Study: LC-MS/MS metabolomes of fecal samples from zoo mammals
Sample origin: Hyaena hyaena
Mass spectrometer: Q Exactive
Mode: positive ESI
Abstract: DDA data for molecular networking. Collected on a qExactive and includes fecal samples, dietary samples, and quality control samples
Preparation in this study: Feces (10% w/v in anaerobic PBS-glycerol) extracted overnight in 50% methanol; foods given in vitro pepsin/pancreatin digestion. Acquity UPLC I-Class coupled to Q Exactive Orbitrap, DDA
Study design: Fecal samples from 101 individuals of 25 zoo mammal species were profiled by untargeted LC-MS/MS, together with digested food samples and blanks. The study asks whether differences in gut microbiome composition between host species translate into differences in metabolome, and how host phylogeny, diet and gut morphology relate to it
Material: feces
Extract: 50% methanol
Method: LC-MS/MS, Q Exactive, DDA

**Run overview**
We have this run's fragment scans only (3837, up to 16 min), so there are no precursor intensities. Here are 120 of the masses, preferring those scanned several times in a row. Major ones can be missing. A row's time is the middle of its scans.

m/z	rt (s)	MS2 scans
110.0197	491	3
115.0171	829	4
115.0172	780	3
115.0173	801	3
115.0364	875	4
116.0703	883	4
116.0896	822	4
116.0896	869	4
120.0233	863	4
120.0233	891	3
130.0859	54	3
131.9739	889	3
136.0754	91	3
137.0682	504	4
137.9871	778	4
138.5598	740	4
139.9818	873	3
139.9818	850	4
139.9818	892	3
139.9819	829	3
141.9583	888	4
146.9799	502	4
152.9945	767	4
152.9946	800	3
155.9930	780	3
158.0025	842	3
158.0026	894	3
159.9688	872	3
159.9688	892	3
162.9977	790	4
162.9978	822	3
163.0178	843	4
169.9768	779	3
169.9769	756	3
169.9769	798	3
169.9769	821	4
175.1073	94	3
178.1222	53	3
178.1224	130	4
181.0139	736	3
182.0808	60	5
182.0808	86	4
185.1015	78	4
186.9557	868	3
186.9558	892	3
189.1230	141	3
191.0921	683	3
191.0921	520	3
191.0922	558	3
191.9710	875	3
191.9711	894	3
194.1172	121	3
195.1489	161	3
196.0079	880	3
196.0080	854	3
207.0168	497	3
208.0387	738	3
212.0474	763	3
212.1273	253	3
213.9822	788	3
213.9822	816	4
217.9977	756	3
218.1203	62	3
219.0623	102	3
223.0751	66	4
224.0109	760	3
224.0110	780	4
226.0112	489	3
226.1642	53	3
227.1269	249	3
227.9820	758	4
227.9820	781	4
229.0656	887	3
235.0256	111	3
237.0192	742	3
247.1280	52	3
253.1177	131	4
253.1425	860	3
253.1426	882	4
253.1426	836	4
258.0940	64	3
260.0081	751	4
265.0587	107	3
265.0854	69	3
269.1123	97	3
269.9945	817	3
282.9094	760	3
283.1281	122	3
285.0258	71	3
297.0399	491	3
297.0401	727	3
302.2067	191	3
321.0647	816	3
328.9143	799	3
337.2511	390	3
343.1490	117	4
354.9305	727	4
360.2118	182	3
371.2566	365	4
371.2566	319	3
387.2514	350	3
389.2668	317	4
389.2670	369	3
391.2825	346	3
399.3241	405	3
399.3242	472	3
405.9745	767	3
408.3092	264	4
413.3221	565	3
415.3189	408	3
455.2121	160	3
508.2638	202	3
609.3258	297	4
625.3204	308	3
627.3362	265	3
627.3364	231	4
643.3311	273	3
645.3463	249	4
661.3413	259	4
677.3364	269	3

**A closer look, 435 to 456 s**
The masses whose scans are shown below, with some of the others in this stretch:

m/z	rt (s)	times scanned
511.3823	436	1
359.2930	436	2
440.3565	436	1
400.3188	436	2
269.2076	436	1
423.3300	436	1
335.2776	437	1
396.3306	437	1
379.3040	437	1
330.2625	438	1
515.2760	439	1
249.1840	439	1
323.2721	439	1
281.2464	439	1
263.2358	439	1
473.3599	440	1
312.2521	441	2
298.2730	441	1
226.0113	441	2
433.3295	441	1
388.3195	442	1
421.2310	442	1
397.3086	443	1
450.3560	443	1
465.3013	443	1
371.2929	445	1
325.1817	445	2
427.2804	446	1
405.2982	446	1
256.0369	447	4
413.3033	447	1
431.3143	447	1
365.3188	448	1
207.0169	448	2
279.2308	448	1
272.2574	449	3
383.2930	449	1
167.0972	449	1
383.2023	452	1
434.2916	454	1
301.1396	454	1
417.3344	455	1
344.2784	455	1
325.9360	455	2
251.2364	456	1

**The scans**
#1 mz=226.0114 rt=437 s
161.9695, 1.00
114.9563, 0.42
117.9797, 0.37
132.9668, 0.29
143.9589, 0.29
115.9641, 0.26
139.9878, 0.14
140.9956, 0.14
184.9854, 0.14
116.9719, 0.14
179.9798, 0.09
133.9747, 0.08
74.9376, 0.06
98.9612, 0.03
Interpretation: Likely inorganic or metal-containing ion.

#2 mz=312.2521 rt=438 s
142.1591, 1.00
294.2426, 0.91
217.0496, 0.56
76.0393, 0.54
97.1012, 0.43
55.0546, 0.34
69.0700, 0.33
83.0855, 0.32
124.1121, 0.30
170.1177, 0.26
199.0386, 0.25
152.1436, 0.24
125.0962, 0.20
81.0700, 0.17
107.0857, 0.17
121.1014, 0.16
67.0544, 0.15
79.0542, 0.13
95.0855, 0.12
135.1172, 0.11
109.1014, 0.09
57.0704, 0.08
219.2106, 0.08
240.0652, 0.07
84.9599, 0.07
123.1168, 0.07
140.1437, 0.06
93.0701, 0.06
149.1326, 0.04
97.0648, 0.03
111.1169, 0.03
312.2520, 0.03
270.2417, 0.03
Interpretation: Composition C18H34NO3+; not identified further.
Peaks:
- 55.0546 = C4H7+
- 57.0704 = C4H9+
- 67.0544 = C5H7+
- 69.0700 = C5H9+
- 76.0393 = C2H6NO2+
- 79.0542 = C6H7+
- 81.0700 = C6H9+
- 83.0855 = C6H11+
- 93.0701 = C7H9+
- 95.0855 = C7H11+
- 97.1012 = C7H13+
- 107.0857 = C8H11+
- 109.1014 = C8H13+
- 121.1014 = C9H13+
- 123.1168 = C9H15+
- 124.1121 = C8H14N+
- 125.0962 = C8H13O+
- 135.1172 = C10H15+
- 140.1437 = C9H18N+
- 142.1591 = C9H20N+
- 152.1436 = C10H18N+
- 170.1177 = C9H16NO2+
- 219.2106 = C16H27+ (C2H7NO3 lost)
- 294.2426 = C18H32NO2+ (H2O lost)
- 312.2520 = precursor

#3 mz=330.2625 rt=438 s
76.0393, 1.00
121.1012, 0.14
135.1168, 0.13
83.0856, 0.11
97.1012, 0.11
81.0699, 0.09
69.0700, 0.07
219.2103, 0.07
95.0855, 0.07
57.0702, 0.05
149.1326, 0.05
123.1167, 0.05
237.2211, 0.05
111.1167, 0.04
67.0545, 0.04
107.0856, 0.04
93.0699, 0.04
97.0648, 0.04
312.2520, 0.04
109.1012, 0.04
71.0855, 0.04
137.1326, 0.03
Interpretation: [M+H]+, C18H35NO4, CCCCCCCCCCCCCC(O)CC(=O)NCC(=O)O, 3-hydroxyhexadecanoyl glycine [level 2] The spectrum does not place double bonds or branches. Class: Carboxylic acids and derivatives.
Peaks:
- 57.0702 = C4H9+
- 67.0545 = C5H7+
- 69.0700 = C5H9+
- 71.0855 = C5H11+
- 76.0393 = C2H6NO2+
- 81.0699 = C6H9+
- 83.0856 = C6H11+
- 93.0699 = C7H9+
- 95.0855 = C7H11+
- 97.0648 = C6H9O+
- 97.1012 = C7H13+
- 107.0856 = C8H11+
- 109.1012 = C8H13+
- 111.1167 = C8H15+
- 121.1012 = C9H13+
- 123.1167 = C9H15+
- 135.1168 = C10H15+
- 137.1326 = C10H17+
- 149.1326 = C11H17+
- 219.2103 = C16H27+
- 237.2211 = C16H29O+ (C2H7NO3 lost)
- 312.2520 = C18H34NO3+ (H2O lost)

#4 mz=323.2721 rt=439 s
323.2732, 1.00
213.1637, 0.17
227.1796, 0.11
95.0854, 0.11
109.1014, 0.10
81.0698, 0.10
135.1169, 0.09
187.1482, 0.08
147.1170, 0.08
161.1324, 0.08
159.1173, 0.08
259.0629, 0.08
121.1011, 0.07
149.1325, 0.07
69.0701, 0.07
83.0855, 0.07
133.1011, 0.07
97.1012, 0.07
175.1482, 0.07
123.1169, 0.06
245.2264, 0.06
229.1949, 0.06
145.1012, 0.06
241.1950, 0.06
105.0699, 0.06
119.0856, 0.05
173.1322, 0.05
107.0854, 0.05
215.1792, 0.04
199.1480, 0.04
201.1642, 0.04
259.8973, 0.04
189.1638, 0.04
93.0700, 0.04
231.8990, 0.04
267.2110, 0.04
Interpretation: Ion formula probably C24H35+.
Peaks:
- 69.0701 = C5H9+
- 81.0698 = C6H9+
- 83.0855 = C6H11+
- 93.0700 = C7H9+
- 95.0854 = C7H11+
- 97.1012 = C7H13+
- 105.0699 = C8H9+
- 107.0854 = C8H11+
- 109.1014 = C8H13+
- 119.0856 = C9H11+
- 121.1011 = C9H13+
- 123.1169 = C9H15+
- 133.1011 = C10H13+
- 135.1169 = C10H15+
- 145.1012 = C11H13+
- 147.1170 = C11H15+
- 149.1325 = C11H17+
- 159.1173 = C12H15+
- 161.1324 = C12H17+
- 173.1322 = C13H17+
- 175.1482 = C13H19+
- 187.1482 = C14H19+
- 189.1638 = C14H21+
- 199.1480 = C15H19+
- 201.1642 = C15H21+
- 213.1637 = C16H21+
- 215.1792 = C16H23+
- 227.1796 = C17H23+ (C7H12 lost)
- 229.1949 = C17H25+ (C7H10 lost)
- 241.1950 = C18H25+ (C6H10 lost)
- 245.2264 = C18H29+ (C6H6 lost)
- 267.2110 = C20H27+ (C4H8 lost)
- 323.2732 = precursor

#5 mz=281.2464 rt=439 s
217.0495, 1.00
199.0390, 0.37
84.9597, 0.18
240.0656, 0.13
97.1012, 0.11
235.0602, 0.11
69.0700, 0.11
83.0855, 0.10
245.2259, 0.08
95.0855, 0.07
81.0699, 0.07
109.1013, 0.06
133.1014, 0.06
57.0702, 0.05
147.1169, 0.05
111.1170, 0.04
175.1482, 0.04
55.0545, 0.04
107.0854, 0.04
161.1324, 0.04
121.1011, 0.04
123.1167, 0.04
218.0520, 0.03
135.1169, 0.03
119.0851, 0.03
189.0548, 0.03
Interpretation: Composition C18H33O2+; not identified further. Much of the strong signal is not assigned to this ion.

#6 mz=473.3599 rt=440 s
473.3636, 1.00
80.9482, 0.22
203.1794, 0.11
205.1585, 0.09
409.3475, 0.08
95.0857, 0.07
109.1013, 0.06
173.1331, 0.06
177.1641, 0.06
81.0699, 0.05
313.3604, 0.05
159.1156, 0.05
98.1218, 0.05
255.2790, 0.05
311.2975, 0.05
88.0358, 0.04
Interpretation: Ion formula probably C30H49O4+.
Structure candidates for C30H48O4 [M+H]+, most likely first:
- Corosolic acid, CC1CCC2(C(=O)O)CCC3(C)C(=CCC4C5(C)CC(O)C(O)C(C)(C)C5CCC43C)C2C1C 0.10
- CC1CCC2(C(=O)O)CCC3(C)C(=CCC4C3(C)CCC3C(C)(C)CCC(O)(O)C34C)C2C1C 0.03
- something else 0.87
Peaks:
- 81.0699 = C6H9+
- 95.0857 = C7H11+
- 109.1013 = C8H13+
- 173.1331 = C13H17+
- 177.1641 = C13H21+
- 203.1794 = C15H23+
- 205.1585 = C14H21O+
- 409.3475 = C29H45O+ (CH2O2 + H2O lost)
- 473.3636 = precursor

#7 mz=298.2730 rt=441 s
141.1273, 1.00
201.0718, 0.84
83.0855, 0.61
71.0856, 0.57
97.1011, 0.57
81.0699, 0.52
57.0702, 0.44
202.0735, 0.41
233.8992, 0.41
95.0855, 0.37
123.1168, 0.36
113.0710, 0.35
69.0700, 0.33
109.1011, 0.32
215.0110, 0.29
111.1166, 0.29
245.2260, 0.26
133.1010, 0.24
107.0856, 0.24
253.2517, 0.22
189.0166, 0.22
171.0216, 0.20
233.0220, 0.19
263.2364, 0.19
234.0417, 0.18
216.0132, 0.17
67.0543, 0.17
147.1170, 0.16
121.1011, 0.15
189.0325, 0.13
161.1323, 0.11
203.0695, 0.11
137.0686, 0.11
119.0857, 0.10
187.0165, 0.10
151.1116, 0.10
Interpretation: Ion formula probably C18H36NO2+.
Peaks:
- 57.0702 = C4H9+
- 67.0543 = C5H7+
- 69.0700 = C5H9+
- 71.0856 = C5H11+
- 81.0699 = C6H9+
- 83.0855 = C6H11+
- 95.0855 = C7H11+
- 97.1011 = C7H13+
- 107.0856 = C8H11+
- 109.1011 = C8H13+
- 111.1166 = C8H15+
- 119.0857 = C9H11+
- 121.1011 = C9H13+
- 123.1168 = C9H15+
- 133.1010 = C10H13+
- 141.1273 = C9H17O+
- 147.1170 = C11H15+
- 151.1116 = C10H15O+
- 161.1323 = C12H17+
- 245.2260 = C18H29+ (2 H2O + NH3 lost)
- 253.2517 = C17H33O+ (CH3NO lost)
- 263.2364 = C18H31O+ (H2O + NH3 lost)

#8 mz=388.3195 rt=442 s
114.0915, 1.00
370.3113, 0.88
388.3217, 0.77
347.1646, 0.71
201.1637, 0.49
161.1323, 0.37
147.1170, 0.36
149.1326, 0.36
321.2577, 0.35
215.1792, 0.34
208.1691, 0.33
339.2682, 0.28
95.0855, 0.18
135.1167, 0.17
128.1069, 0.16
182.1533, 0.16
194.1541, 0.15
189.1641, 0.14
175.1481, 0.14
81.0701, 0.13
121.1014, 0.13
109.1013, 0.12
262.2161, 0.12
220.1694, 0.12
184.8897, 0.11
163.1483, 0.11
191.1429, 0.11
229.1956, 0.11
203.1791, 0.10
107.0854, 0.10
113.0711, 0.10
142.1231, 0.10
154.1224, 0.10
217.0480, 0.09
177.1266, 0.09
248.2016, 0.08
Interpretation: Composition C25H42NO2+; not identified further. Class: Steroids and steroid derivatives.
Peaks:
- 81.0701 = C6H9+
- 95.0855 = C7H11+
- 107.0854 = C8H11+
- 109.1013 = C8H13+
- 114.0915 = C6H12NO+
- 121.1014 = C9H13+
- 128.1069 = C7H14NO+
- 135.1167 = C10H15+
- 142.1231 = C8H16NO+
- 147.1170 = C11H15+
- 149.1326 = C11H17+
- 154.1224 = C9H16NO+
- 161.1323 = C12H17+
- 163.1483 = C12H19+
- 175.1481 = C13H19+
- 177.1266 = C12H17O+
- 182.1533 = C11H20NO+
- 189.1641 = C14H21+
- 191.1429 = C13H19O+
- 194.1541 = C12H20NO+
- 201.1637 = C15H21+
- 203.1791 = C15H23+
- 208.1691 = C13H22NO+
- 215.1792 = C16H23+
- 220.1694 = C14H22NO+
- 229.1956 = C17H25+
- 248.2016 = C16H26NO+
- 262.2161 = C17H28NO+
- 321.2577 = C24H33+
- 339.2682 = C24H35O+
- 370.3113 = C25H40NO+ (H2O lost)
- 388.3217 = precursor

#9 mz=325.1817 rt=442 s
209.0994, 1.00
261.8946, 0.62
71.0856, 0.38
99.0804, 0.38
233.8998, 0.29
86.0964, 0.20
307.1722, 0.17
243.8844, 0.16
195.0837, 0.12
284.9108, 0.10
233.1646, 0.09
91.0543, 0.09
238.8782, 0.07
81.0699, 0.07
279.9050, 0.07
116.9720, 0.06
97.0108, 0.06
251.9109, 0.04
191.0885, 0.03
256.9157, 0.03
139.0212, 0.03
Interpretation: Mass differences fit H2O to 307.1722. Small ions: 99.0804 C6H11O+, 91.0543 C7H7+, 86.0964 C5H12N+, 81.0699 C6H9+, 71.0856 C5H11+. Formula: undetermined. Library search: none.

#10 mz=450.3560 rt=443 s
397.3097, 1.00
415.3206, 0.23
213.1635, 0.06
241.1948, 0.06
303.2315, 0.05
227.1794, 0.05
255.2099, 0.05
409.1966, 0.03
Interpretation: Likely formula C27H44O4 ([M+NH4]+, ion C27H48NO4+). Class: Steroids and steroid derivatives.
Structure candidates for C27H44O4 [M+NH4]+, most likely first:
- 3beta,7alpha-Dihydroxy-5-cholestenoate, CC(CCCC(C)C1CCC2C3C(O)C=C4CC(O)CCC4(C)C3CCC12C)C(=O)O 0.17
- CC(CCCC(C)C1CCC2C3=CCC4CC(O)CCC4(C)C3CC(O)C21C)C(=O)O (in silico) 0.03
- something else 0.80
Peaks:
- 213.1635 = C16H21+
- 227.1794 = C17H23+
- 241.1948 = C18H25+
- 303.2315 = C20H31O2+
- 397.3097 = C27H41O2+ (2 H2O + NH3 lost)
- 415.3206 = C27H43O3+ (H2O + NH3 lost)

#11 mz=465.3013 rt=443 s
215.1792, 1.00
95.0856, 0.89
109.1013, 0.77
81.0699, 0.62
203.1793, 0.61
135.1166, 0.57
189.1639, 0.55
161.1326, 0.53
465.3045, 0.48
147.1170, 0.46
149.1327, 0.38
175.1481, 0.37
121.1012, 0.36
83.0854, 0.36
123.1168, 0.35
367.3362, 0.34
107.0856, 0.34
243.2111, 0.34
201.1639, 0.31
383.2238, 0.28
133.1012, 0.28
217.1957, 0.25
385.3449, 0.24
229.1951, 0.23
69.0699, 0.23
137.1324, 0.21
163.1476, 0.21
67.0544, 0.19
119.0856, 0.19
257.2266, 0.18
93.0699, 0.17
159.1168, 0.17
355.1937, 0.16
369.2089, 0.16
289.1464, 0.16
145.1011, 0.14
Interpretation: Likely formula C27H48O6S ([M+H-2H2O]+, ion C27H45O4S+).
Structure candidates, most likely first:
- CC(CCCC(C)C1CCC2C3C(O)CC4CC(O)CCC4(C)C3CCC12C)COS(=O)(=O)O as [M+H-2H2O]+ (in silico) 0.10
- CC(C)=CCCC(C)C1CCC2C3CC=C4CC(OS(=O)(=O)O)CCC4(C)C3CCC12C as [M+H]+ 0.07
- CC(C)C(CCC(C)C1CCC2C3C(O)CC4CC(O)CCC4(C)C3CCC12C)OS(=O)(=O)O as [M+H-2H2O]+ 0.05
- something else 0.78
Peaks:
- 67.0544 = C5H7+
- 69.0699 = C5H9+
- 81.0699 = C6H9+
- 83.0854 = C6H11+
- 93.0699 = C7H9+
- 95.0856 = C7H11+
- 107.0856 = C8H11+
- 109.1013 = C8H13+
- 119.0856 = C9H11+
- 121.1012 = C9H13+
- 123.1168 = C9H15+
- 133.1012 = C10H13+
- 135.1166 = C10H15+
- 137.1324 = C10H17+
- 145.1011 = C11H13+
- 147.1170 = C11H15+
- 149.1327 = C11H17+
- 159.1168 = C12H15+
- 161.1326 = C12H17+
- 163.1476 = C12H19+
- 175.1481 = C13H19+
- 189.1639 = C14H21+
- 201.1639 = C15H21+
- 203.1793 = C15H23+
- 215.1792 = C16H23+
- 217.1957 = C16H25+
- 229.1951 = C17H25+
- 243.2111 = C18H27+
- 257.2266 = C19H29+
- 289.1464 = C14H25O4S+
- 355.1937 = C19H31O4S+
- 367.3362 = C27H43+ (H2O4S lost)
- 369.2089 = C20H33O4S+ (C7H12 lost)
- 383.2238 = C21H35O4S+ (C6H10 lost)
- 385.3449 = C27H45O+ (SO3 lost)
- 465.3045 = precursor

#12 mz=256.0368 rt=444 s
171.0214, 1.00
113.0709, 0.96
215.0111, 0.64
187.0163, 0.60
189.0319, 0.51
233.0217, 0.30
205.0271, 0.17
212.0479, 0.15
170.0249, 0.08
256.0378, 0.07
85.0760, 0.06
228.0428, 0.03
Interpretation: Mass differences fit CO2 to 212.0479. Small ions: 113.0709 C5H9N2O+. Formula: undetermined. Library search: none.

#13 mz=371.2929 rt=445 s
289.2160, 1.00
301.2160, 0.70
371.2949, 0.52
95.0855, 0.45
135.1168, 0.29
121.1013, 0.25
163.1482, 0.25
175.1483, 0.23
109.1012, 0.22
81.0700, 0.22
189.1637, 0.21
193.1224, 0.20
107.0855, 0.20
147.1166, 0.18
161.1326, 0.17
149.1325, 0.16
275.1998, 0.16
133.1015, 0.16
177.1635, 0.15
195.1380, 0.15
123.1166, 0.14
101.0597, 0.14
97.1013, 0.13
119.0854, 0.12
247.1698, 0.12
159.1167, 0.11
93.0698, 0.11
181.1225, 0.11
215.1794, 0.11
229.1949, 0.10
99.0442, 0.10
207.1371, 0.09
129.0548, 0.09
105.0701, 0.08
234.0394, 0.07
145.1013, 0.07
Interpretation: Likely formula C25H42O4 ([M+H-2H2O]+, ion C25H39O2+). Class: Steroids and steroid derivatives.
Structure candidates for C25H42O4 [M+H-2H2O]+, most likely first:
- CC(CCC(=O)O)C1CCC2C3C(O)C(C)C4CC(O)CCC4(C)C3CCC12C 0.06
- CC(CCC(=O)O)C1CCC2C3C(O)CC4CC(O)CC(C)C4(C)C3CCC12C 0.04
- something else 0.90
Peaks:
- 81.0700 = C6H9+
- 93.0698 = C7H9+
- 95.0855 = C7H11+
- 97.1013 = C7H13+
- 99.0442 = C5H7O2+
- 101.0597 = C5H9O2+
- 105.0701 = C8H9+
- 107.0855 = C8H11+
- 109.1012 = C8H13+
- 119.0854 = C9H11+
- 121.1013 = C9H13+
- 123.1166 = C9H15+
- 133.1015 = C10H13+
- 135.1168 = C10H15+
- 145.1013 = C11H13+
- 147.1166 = C11H15+
- 149.1325 = C11H17+
- 159.1167 = C12H15+
- 161.1326 = C12H17+
- 163.1482 = C12H19+
- 175.1483 = C13H19+
- 177.1635 = C13H21+
- 181.1225 = C11H17O2+
- 189.1637 = C14H21+
- 193.1224 = C12H17O2+
- 195.1380 = C12H19O2+
- 207.1371 = C13H19O2+
- 215.1794 = C16H23+
- 229.1949 = C17H25+
- 247.1698 = C16H23O2+
- 275.1998 = C18H27O2+ (C7H12 lost)
- 289.2160 = C19H29O2+ (C6H10 lost)
- 301.2160 = C20H29O2+ (C5H10 lost)
- 371.2949 = precursor

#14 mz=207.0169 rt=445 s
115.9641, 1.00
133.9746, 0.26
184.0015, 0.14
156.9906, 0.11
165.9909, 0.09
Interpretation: Likely inorganic or metal-containing ion.

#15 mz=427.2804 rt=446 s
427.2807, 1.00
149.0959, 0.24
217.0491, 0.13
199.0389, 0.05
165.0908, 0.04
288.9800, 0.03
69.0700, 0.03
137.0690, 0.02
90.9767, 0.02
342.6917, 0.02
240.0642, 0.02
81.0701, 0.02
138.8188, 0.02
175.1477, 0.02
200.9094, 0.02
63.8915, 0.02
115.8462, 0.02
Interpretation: Likely methyl (3alpha)-3-hydroxy-12-oxocholan-24-oate, COC(=O)CCC(C)C1CCC2C3CCC4CC(O)CCC4(C)C3CC(=O)C12C or a close isomer (C25H40O4, [M+Na]+). Another ion of the same compound would help confirm this.
Peaks:
- 69.0700 = C5H9+
- 81.0701 = C6H9+
- 149.0959 = C10H13O+
- 165.0908 = C10H13O2+
- 175.1477 = C13H19+
- 427.2807 = precursor

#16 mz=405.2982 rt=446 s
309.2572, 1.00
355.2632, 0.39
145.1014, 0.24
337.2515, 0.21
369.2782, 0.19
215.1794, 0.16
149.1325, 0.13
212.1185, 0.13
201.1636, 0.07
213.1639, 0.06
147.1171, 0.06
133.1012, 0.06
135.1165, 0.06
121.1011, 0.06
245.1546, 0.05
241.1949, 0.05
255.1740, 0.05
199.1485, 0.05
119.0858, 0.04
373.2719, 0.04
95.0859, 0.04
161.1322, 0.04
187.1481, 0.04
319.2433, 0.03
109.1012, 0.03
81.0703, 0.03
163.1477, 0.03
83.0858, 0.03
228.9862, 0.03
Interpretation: Comes out with scan 15, and the two masses fit one molecule, C25H40O4, as [M+Na]+ there and [M+H]+ here. [M+H]+ of methyl (3alpha)-3-hydroxy-12-oxocholan-24-oate (C25H40O4); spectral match. COC(=O)CCC(C)C1CCC2C3CCC4CC(O)CCC4(C)C3CC(=O)C12C. (Lipids and lipid-like molecules > Steroids and steroid derivatives).
Peaks:
- 81.0703 = C6H9+
- 95.0859 = C7H11+
- 109.1012 = C8H13+
- 119.0858 = C9H11+
- 121.1011 = C9H13+
- 133.1012 = C10H13+
- 135.1165 = C10H15+
- 145.1014 = C11H13+
- 147.1171 = C11H15+
- 149.1325 = C11H17+
- 161.1322 = C12H17+
- 163.1477 = C12H19+
- 187.1481 = C14H19+
- 199.1485 = C15H19+
- 201.1636 = C15H21+
- 213.1639 = C16H21+
- 215.1794 = C16H23+
- 241.1949 = C18H25+
- 309.2572 = C23H33+
- 337.2515 = C24H33O+
- 355.2632 = C24H35O2+
- 369.2782 = C25H37O2+ (2 H2O lost)

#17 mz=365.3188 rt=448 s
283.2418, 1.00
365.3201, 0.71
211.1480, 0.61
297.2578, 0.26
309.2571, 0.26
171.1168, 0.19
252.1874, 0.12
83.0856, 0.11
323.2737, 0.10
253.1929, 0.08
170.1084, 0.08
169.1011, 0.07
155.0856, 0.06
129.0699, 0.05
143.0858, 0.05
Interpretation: Ion formula probably C27H41+.
Structure candidates, most likely first:
- Cc1cc2c(c3c1C(C(C)CCCC(C)C)CC3)CCC1CC(O)CCC21C as [M+H-H2O]+ 0.09
- Cc1c2c(cc3c1CCC1(C)C3CCC1C(C)CCCC(C)C)C=CCC2 as [M+H]+ 0.05
- something else 0.86
Peaks:
- 83.0856 = C6H11+
- 129.0699 = C10H9+
- 143.0858 = C11H11+
- 155.0856 = C12H11+
- 169.1011 = C13H13+
- 171.1168 = C13H15+
- 211.1480 = C16H19+
- 252.1874 = C19H24+•
- 283.2418 = C21H31+ (C6H10 lost)
- 297.2578 = C22H33+ (C5H8 lost)
- 309.2571 = C23H33+ (C4H8 lost)
- 323.2737 = C24H35+ (C3H6 lost)
- 365.3201 = precursor

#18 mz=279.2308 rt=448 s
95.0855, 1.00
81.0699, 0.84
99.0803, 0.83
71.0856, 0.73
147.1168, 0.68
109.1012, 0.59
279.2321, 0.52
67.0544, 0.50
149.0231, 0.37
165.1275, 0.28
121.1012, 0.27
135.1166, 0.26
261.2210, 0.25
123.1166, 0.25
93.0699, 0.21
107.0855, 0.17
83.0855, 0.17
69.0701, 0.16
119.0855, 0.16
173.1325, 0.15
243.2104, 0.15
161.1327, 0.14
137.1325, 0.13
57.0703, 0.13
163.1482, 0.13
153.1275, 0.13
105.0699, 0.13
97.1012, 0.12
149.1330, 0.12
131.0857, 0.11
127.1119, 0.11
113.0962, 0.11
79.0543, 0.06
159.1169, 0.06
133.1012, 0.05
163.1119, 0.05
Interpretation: Composition C18H31O2+; not identified further. Class: Fatty Acyls.
Peaks:
- 57.0703 = C4H9+
- 67.0544 = C5H7+
- 69.0701 = C5H9+
- 71.0856 = C5H11+
- 79.0543 = C6H7+
- 81.0699 = C6H9+
- 83.0855 = C6H11+
- 93.0699 = C7H9+
- 95.0855 = C7H11+
- 97.1012 = C7H13+
- 99.0803 = C6H11O+
- 105.0699 = C8H9+
- 107.0855 = C8H11+
- 109.1012 = C8H13+
- 113.0962 = C7H13O+
- 119.0855 = C9H11+
- 121.1012 = C9H13+
- 123.1166 = C9H15+
- 127.1119 = C8H15O+
- 131.0857 = C10H11+
- 133.1012 = C10H13+
- 135.1166 = C10H15+
- 137.1325 = C10H17+
- 147.1168 = C11H15+
- 149.1330 = C11H17+
- 153.1275 = C10H17O+
- 161.1327 = C12H17+
- 163.1119 = C11H15O+
- 163.1482 = C12H19+
- 165.1275 = C11H17O+
- 243.2104 = C18H27+ (2 H2O lost)
- 261.2210 = C18H29O+ (H2O lost)
- 279.2321 = precursor

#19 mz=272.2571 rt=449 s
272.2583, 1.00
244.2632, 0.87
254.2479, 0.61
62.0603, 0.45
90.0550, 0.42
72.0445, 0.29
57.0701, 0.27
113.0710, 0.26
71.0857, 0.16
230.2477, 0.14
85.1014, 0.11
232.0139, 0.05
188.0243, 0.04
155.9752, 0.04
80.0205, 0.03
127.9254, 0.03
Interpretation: [M+H]+ of NAE 14:0, C16H33NO2 (rule-based lipid annotation). The spectrum gives chain length, not branching or attachment site.
Peaks:
- 57.0701 = C4H9+
- 62.0603 = C2H8NO+
- 71.0857 = C5H11+
- 72.0445 = C3H6NO+
- 85.1014 = C6H13+
- 90.0550 = C3H8NO2+
- 230.2477 = C14H32NO+ (C2H2O lost)
- 244.2632 = C15H34NO+ (CO lost)
- 254.2479 = C16H32NO+ (H2O lost)
- 272.2583 = precursor

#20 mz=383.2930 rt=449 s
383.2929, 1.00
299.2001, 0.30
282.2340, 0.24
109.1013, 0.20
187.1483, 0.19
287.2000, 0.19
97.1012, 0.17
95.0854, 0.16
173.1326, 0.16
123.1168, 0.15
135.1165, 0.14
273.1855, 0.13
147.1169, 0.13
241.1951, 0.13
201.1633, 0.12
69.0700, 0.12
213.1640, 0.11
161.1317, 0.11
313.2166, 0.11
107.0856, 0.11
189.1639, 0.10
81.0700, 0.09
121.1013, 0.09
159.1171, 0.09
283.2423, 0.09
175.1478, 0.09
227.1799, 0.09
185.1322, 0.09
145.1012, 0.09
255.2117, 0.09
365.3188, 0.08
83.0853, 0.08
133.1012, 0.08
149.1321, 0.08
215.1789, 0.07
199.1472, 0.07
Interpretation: Composition C26H39O2+; not identified further.
Structure candidates for C26H42O4 [M+H-2H2O]+, most likely first:
- CC=C1C(O)C2C(CCC3(C)C(C(C)CCC(=O)O)CCC23)C2(C)CCC(O)CC12 0.13
- COC(=O)C(C)C1CCC2(C)C3=C(CC(O)C12C)C1(C)CCC(O)C(C)(C)C1CC3 0.05
- something else 0.82
Peaks:
- 69.0700 = C5H9+
- 81.0700 = C6H9+
- 83.0853 = C6H11+
- 95.0854 = C7H11+
- 97.1012 = C7H13+
- 107.0856 = C8H11+
- 109.1013 = C8H13+
- 121.1013 = C9H13+
- 123.1168 = C9H15+
- 133.1012 = C10H13+
- 135.1165 = C10H15+
- 145.1012 = C11H13+
- 147.1169 = C11H15+
- 149.1321 = C11H17+
- 159.1171 = C12H15+
- 161.1317 = C12H17+
- 173.1326 = C13H17+
- 175.1478 = C13H19+
- 185.1322 = C14H17+
- 187.1483 = C14H19+
- 189.1639 = C14H21+
- 199.1472 = C15H19+
- 201.1633 = C15H21+
- 213.1640 = C16H21+
- 215.1789 = C16H23+
- 227.1799 = C17H23+
- 241.1951 = C18H25+
- 273.1855 = C18H25O2+
- 282.2340 = C21H30+•
- 283.2423 = C21H31+
- 287.2000 = C19H27O2+ (C7H12 lost)
- 299.2001 = C20H27O2+ (C6H12 lost)
- 313.2166 = C21H29O2+ (C5H10 lost)
- 383.2929 = precursor

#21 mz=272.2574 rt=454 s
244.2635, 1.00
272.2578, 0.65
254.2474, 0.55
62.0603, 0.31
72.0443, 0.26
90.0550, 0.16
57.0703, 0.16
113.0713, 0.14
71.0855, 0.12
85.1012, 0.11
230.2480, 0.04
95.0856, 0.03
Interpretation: Likely formula C16H33NO2 ([M+H]+, ion C16H34NO2+).
Peaks:
- 57.0703 = C4H9+
- 62.0603 = C2H8NO+
- 71.0855 = C5H11+
- 72.0443 = C3H6NO+
- 85.1012 = C6H13+
- 90.0550 = C3H8NO2+
- 230.2480 = C14H32NO+ (C2H2O lost)
- 244.2635 = C15H34NO+ (CO lost)
- 254.2474 = C16H32NO+ (H2O lost)
- 272.2578 = precursor

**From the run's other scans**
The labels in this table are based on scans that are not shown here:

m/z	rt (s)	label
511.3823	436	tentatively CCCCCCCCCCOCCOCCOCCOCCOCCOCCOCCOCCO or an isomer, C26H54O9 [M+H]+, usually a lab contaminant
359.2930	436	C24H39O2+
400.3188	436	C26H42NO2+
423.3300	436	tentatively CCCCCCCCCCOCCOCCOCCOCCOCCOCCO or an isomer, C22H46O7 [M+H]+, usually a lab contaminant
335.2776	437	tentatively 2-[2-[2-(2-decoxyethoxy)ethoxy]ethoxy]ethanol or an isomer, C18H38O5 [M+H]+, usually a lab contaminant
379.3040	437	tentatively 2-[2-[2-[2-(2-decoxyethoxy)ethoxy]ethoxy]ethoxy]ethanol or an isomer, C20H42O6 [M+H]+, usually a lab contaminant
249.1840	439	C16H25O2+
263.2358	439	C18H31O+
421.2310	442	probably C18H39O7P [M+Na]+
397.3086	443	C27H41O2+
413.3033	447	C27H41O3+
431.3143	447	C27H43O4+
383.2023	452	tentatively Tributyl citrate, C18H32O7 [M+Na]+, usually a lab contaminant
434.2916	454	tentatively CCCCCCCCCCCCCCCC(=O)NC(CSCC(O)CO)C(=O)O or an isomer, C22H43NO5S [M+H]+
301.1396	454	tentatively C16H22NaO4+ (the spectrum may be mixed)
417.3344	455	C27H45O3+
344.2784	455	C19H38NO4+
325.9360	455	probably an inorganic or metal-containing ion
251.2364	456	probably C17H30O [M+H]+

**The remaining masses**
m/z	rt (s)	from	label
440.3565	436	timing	probably [M+NH4]+ of the molecule that gives 423.3300 (tentatively CCCCCCCCCCOCCOCCOCCOCCOCCOCCO or an isomer), usually a lab contaminant
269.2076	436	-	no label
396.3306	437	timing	probably [M+NH4]+ of the molecule that gives 379.3040 (C20H42O6), usually a lab contaminant
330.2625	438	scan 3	putatively 3-hydroxyhexadecanoyl glycine or an isomer, C18H35NO4 [M+H]+
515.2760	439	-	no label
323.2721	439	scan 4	tentatively C24H35+
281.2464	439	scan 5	probably C18H33O2+ (the spectrum may be mixed)
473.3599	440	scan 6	tentatively C30H49O4+
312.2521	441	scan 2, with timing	probably [M+H-H2O]+ of the molecule that gives 330.2625 (putatively 3-hydroxyhexadecanoyl glycine or an isomer)
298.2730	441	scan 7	tentatively C18H36NO2+
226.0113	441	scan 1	probably an inorganic or metal-containing ion
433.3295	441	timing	probably [M+H]+ of the molecule that gives 450.3560 (C27H44O4)
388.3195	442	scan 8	C25H42NO2+
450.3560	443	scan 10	probably C27H44O4 [M+NH4]+
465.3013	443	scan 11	probably C27H48O6S [M+H-2H2O]+
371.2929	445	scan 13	probably C25H42O4 [M+H-2H2O]+
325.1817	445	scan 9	no label
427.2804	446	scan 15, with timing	probably [M+Na]+ of the molecule that gives 405.2982 (C25H40O4)
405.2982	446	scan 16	putatively methyl (3alpha)-3-hydroxy-12-oxocholan-24-oate, C25H40O4 [M+H]+
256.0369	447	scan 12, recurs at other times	no label (perhaps background, or a peak's tail)
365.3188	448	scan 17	tentatively C27H41+
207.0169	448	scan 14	probably an inorganic or metal-containing ion
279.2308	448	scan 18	C18H31O2+
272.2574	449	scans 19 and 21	NAE 14:0, C16H33NO2 [M+H]+
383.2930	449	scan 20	C26H39O2+
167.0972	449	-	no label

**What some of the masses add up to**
- At 436 s, 2 masses probably come from one molecule, tentatively CCCCCCCCCCOCCOCCOCCOCCOCCOCCO or an isomer (C22H46O7), usually a lab contaminant: 423.3300 [M+H]+ and 440.3565 [M+NH4]+.
- At 437 s, 2 masses probably come from one molecule, tentatively 2-[2-[2-[2-(2-decoxyethoxy)ethoxy]ethoxy]ethoxy]ethanol or an isomer (C20H42O6), usually a lab contaminant: 379.3040 [M+H]+ and 396.3306 [M+NH4]+.
- At 438 s, 2 masses probably come from one molecule, putatively 3-hydroxyhexadecanoyl glycine or an isomer (C18H35NO4): 330.2625 [M+H]+ and 312.2521 [M+H-H2O]+.
- At 443 s, 2 masses probably come from one molecule, C27H44O4: 450.3560 [M+NH4]+ and 433.3295 [M+H]+.
- At 446 s, 2 masses probably come from one molecule, putatively methyl (3alpha)-3-hydroxy-12-oxocholan-24-oate (C25H40O4): 405.2982 [M+H]+ and 427.2804 [M+Na]+.